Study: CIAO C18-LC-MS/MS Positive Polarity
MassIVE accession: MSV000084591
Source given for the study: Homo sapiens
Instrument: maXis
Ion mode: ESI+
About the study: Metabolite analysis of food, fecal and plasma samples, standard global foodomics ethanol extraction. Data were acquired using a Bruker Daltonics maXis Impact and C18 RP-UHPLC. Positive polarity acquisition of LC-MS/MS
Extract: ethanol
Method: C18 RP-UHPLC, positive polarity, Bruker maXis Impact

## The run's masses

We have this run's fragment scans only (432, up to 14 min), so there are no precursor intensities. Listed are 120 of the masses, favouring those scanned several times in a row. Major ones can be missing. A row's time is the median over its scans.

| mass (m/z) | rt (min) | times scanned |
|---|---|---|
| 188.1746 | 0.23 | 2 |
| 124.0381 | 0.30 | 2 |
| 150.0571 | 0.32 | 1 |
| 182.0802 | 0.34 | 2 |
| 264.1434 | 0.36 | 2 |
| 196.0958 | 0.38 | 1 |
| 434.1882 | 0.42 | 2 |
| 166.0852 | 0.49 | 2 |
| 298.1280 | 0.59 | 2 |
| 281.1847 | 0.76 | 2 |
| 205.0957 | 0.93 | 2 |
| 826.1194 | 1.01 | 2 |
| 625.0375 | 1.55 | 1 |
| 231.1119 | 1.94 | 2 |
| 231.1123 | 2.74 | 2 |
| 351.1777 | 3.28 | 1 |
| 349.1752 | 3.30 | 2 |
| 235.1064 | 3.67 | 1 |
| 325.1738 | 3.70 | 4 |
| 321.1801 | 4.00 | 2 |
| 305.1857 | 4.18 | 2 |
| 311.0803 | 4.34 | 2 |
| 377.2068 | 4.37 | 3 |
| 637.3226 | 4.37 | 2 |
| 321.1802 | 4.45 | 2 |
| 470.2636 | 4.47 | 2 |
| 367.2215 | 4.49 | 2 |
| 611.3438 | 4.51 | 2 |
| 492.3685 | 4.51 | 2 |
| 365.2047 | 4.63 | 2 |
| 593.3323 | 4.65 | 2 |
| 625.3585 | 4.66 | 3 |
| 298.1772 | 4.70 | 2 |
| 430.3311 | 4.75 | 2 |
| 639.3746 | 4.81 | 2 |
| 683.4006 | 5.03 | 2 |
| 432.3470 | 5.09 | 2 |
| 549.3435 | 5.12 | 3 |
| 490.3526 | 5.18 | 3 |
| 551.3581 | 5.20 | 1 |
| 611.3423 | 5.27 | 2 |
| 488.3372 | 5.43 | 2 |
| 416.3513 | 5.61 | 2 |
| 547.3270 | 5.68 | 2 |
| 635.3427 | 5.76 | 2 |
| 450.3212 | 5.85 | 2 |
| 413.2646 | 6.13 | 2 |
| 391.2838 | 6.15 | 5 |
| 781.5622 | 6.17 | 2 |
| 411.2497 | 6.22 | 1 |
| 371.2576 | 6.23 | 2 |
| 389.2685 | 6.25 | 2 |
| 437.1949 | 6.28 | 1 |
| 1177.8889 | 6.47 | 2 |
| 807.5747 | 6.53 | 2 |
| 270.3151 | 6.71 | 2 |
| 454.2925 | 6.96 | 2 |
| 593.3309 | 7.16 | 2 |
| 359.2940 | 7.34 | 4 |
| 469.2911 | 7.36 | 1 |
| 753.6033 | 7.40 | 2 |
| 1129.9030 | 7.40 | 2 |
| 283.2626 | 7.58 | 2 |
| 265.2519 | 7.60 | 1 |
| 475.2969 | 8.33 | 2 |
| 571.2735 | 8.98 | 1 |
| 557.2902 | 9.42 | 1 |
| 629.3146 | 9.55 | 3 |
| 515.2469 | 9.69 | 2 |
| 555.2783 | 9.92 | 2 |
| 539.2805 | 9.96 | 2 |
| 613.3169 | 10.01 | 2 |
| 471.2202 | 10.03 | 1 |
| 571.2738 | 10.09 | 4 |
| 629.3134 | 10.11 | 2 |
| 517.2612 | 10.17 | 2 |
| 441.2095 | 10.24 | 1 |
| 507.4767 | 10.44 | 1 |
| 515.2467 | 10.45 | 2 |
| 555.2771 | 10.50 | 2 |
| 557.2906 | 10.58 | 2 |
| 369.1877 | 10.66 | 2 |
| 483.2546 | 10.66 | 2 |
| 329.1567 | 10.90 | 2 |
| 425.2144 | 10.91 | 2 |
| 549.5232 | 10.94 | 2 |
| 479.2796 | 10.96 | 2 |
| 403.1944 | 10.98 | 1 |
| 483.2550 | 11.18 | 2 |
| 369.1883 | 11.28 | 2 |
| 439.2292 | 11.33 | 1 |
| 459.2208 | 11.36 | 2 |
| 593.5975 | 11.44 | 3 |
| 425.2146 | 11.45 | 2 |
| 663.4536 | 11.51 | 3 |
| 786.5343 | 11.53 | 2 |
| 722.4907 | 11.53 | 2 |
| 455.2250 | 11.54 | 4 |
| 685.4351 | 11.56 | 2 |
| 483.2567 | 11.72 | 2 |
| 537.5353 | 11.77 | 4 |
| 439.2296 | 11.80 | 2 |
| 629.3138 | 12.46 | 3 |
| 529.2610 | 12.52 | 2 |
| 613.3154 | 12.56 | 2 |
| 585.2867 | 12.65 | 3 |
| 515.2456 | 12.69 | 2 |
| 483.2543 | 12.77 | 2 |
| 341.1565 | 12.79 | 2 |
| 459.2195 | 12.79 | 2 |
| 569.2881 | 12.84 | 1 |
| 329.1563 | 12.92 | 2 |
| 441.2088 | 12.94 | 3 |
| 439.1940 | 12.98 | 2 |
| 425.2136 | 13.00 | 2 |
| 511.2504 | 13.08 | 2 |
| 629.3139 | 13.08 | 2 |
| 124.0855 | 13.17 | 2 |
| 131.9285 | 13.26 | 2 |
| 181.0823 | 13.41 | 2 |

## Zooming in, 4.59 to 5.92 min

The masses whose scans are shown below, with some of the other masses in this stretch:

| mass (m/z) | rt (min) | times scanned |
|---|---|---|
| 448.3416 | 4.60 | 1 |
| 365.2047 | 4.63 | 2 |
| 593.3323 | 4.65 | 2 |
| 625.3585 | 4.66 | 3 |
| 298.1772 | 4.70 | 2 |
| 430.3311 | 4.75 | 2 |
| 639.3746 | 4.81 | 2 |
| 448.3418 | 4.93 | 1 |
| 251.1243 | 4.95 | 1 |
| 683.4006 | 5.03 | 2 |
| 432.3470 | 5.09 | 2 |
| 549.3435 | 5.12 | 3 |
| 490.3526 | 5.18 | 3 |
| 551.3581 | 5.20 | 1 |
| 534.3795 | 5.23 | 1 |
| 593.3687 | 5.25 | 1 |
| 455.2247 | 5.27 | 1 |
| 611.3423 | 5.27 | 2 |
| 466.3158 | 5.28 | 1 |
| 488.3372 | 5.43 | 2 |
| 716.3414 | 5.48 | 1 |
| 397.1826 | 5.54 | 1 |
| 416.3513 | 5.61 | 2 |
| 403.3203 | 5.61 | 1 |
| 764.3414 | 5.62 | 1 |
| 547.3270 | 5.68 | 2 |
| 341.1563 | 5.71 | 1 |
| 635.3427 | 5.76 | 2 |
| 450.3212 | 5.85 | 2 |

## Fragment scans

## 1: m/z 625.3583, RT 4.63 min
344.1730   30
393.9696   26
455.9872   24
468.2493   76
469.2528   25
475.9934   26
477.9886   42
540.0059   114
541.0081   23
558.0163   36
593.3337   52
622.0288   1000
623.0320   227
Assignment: Composition C34H49N4O7+; not identified further. This scan alone may not settle the call. Some main peaks are unassigned, so the spectrum may be mixed.

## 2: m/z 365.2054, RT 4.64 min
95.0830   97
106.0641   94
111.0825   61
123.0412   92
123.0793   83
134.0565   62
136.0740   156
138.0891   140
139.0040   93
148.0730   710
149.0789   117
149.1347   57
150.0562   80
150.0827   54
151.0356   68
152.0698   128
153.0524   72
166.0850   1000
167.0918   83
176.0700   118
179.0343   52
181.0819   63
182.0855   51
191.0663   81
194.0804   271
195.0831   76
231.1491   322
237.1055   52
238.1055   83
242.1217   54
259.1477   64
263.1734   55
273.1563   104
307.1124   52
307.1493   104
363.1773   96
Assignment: Best ion formula, uncertain: C19H29N2O5+. This scan alone may not settle the call.
Peak assignments:
106.0641 C7H8N+
136.0740 C8H10NO+
152.0698 C8H10NO2+
153.0524 C8H9O3+
166.0850 C9H12NO2+
176.0700 C10H10NO2+
194.0804 C10H12NO3+
238.1055 C12H16NO4+
263.1734 C15H23N2O2+
273.1563 C16H21N2O2+

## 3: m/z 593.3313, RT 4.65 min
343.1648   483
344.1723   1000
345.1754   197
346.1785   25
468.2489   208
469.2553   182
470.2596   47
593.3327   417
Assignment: C33H45N4O6+; most likely C33H44N4O6 as [M+H]+. No structure assigned. Class: Tetrapyrroles and derivatives.
Peak assignments:
343.1648 C22H21N3O+•
344.1723 C22H22N3O+
468.2489 C31H34NO3+
469.2553 C28H37O6+
593.3327 precursor
Possible structures for C33H44N4O6 [M+H]+ (probability):
CCC1=C(C)C(Cc2[nH]c(C=C3N=C(CC4NC(=O)C(C)C4CC)C(C)=C3CCC(=O)O)c(CCC(=O)O)c2C)NC1=O (in silico) 0.16
not listed 0.84

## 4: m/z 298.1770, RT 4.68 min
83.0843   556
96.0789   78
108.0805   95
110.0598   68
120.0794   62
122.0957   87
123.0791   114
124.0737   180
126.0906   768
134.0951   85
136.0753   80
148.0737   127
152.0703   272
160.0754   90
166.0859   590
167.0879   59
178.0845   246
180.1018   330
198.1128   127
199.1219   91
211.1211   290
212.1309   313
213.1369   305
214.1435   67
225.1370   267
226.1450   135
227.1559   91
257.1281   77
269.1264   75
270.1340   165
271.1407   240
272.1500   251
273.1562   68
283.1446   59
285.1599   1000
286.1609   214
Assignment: Fragments with one fitting formula: 134.0951 C9H12N+, 126.0906 C7H12NO+, 122.0957 C8H12N+, 120.0794 C8H10N+, 108.0805 C7H10N+, 83.0843 C6H11+.

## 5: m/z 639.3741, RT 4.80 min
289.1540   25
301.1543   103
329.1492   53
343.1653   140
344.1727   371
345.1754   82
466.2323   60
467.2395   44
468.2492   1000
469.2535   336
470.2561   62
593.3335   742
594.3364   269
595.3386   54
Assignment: C35H51N4O7+; most likely C35H50N4O7 as [M+H]+. No structure assigned.

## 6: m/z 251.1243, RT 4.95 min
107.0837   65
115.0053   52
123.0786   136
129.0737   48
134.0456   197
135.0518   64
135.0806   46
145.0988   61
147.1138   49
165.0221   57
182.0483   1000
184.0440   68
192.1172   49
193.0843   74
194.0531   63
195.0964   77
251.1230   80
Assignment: Best ion formula, uncertain: C12H20NaO4+. This scan alone may not settle the call. Some main peaks are unassigned, so the spectrum may be mixed.

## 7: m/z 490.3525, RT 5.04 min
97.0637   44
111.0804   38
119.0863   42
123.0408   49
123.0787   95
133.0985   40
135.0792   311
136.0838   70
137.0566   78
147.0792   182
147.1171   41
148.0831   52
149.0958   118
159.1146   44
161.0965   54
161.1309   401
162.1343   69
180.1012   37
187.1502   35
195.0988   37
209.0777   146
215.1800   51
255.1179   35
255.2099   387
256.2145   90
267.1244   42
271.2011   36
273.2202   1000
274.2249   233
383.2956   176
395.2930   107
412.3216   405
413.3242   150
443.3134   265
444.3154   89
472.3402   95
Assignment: Composition C29H48NO5+; not identified further.

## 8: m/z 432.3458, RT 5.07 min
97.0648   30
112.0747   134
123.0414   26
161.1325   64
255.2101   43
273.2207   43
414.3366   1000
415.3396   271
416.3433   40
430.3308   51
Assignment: Composition C27H46NO3+; not identified further. This scan alone may not settle the call.

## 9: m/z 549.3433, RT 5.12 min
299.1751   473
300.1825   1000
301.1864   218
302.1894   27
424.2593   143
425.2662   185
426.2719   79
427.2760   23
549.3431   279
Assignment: Composition C32H45N4O4+; not identified further. This scan alone may not settle the call.

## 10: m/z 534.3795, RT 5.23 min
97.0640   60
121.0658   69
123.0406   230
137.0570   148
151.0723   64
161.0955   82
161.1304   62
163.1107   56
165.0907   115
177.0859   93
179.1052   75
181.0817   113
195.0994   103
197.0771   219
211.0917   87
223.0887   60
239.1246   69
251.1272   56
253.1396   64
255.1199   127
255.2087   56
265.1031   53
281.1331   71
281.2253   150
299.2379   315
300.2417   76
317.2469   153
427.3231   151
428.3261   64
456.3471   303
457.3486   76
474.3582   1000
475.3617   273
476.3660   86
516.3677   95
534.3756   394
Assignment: Fragments with one fitting formula: 163.1107 C11H15O+, 161.1304 C12H17+, 97.0640 C6H9O+.

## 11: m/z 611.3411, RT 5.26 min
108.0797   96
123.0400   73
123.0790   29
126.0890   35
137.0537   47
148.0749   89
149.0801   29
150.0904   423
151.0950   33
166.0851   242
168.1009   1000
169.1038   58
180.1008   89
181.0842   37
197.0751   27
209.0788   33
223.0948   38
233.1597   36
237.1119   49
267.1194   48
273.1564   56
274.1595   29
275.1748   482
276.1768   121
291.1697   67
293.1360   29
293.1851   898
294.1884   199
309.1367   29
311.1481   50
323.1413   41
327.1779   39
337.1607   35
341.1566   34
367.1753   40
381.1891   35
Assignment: C33H47N4O7+; most likely C33H46N4O7 as [M+H]+. No structure assigned. Class: Tetrapyrroles and derivatives.
Peak assignments:
108.0797 C7H10N+
148.0749 C9H10NO+
150.0904 C9H12NO+
166.0851 C9H12NO2+
168.1009 C9H14NO2+
180.1008 C10H14NO2+
273.1564 C16H21N2O2+
293.1851 C19H23N3+•
311.1481 C17H19N4O2+
323.1413 C24H19O+

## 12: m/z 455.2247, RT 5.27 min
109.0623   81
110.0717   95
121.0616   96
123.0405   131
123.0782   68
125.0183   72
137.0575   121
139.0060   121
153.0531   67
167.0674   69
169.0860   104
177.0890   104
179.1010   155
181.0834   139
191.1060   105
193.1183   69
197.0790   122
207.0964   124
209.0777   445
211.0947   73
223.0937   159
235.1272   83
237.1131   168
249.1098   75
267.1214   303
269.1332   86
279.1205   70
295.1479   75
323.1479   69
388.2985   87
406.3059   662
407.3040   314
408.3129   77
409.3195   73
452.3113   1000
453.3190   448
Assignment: Fragments with one fitting formula: 153.0531 C8H9O3+.

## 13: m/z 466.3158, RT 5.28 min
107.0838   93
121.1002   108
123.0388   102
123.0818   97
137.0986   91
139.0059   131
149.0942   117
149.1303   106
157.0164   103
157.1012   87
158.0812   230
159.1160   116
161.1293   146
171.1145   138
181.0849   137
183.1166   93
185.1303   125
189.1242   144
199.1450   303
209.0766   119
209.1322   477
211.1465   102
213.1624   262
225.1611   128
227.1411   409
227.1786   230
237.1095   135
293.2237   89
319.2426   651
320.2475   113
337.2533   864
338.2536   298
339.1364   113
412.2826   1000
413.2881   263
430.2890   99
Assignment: Composition C26H44NO6+; not identified further. This scan alone may not settle the call.

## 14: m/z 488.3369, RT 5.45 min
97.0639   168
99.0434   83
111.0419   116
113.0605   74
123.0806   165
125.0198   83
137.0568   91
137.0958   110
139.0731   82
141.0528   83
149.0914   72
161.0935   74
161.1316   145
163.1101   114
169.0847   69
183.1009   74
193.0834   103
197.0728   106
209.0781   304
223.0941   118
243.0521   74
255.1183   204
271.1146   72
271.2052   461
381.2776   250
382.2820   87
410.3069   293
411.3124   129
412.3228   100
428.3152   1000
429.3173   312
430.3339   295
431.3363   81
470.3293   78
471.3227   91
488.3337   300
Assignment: Best ion formula, uncertain: C29H46NO5+.

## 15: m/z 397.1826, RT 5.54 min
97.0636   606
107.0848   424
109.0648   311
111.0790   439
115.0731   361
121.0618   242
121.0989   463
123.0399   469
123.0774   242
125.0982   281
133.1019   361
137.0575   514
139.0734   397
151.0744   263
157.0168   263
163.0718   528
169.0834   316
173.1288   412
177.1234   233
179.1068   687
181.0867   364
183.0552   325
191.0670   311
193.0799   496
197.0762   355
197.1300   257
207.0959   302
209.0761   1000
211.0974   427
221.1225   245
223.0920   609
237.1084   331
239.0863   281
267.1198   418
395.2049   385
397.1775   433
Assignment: Fragments with one fitting formula: 151.0744 C9H11O2+, 107.0848 C8H11+.

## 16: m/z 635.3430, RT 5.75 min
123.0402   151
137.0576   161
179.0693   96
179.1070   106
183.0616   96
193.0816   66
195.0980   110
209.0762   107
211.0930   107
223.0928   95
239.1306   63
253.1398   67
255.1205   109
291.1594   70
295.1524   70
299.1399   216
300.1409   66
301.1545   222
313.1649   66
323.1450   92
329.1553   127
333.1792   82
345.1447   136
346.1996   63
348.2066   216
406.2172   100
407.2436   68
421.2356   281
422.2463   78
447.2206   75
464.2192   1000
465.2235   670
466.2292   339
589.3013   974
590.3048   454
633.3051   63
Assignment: No confident match or formula.

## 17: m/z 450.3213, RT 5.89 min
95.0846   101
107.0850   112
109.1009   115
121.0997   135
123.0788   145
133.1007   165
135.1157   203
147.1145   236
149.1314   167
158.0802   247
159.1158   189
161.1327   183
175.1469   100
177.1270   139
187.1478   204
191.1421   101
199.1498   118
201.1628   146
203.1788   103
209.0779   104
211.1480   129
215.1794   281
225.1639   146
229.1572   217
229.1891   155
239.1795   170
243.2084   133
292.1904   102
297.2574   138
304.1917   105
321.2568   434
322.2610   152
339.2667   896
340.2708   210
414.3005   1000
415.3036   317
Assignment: Composition C26H44NO5+; not identified further. This scan alone may not settle the call.

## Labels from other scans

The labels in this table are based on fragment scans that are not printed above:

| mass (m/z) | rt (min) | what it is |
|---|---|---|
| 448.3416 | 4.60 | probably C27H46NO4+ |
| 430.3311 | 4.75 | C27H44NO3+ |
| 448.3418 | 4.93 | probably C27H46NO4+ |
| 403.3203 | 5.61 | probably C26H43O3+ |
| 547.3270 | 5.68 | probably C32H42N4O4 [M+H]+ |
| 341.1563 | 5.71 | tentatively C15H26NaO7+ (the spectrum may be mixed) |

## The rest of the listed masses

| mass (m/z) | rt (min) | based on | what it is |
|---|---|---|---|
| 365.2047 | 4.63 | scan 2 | tentatively C19H29N2O5+ |
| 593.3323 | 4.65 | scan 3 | probably C33H44N4O6 [M+H]+ |
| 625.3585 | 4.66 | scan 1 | probably C34H49N4O7+ (the spectrum may be mixed) |
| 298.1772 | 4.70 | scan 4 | unknown |
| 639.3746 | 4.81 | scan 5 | probably C35H50N4O7 [M+H]+ |
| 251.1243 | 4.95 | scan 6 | tentatively C12H20NaO4+ (the spectrum may be mixed) |
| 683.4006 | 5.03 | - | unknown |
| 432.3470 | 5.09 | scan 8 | probably C27H46NO3+ |
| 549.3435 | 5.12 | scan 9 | probably C32H45N4O4+ |
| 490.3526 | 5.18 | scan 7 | probably C29H48NO5+ |
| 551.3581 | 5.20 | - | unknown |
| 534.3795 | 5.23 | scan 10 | unknown |
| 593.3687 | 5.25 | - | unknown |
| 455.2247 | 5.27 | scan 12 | unknown |
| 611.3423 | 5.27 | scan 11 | probably C33H46N4O7 [M+H]+ |
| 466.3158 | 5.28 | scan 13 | probably C26H44NO6+ |
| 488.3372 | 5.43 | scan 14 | tentatively C29H46NO5+ |
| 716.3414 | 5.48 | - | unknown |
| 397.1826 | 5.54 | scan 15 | unknown |
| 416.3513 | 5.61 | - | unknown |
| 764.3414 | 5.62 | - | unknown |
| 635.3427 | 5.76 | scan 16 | unknown |
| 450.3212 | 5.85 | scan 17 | probably C26H44NO5+ |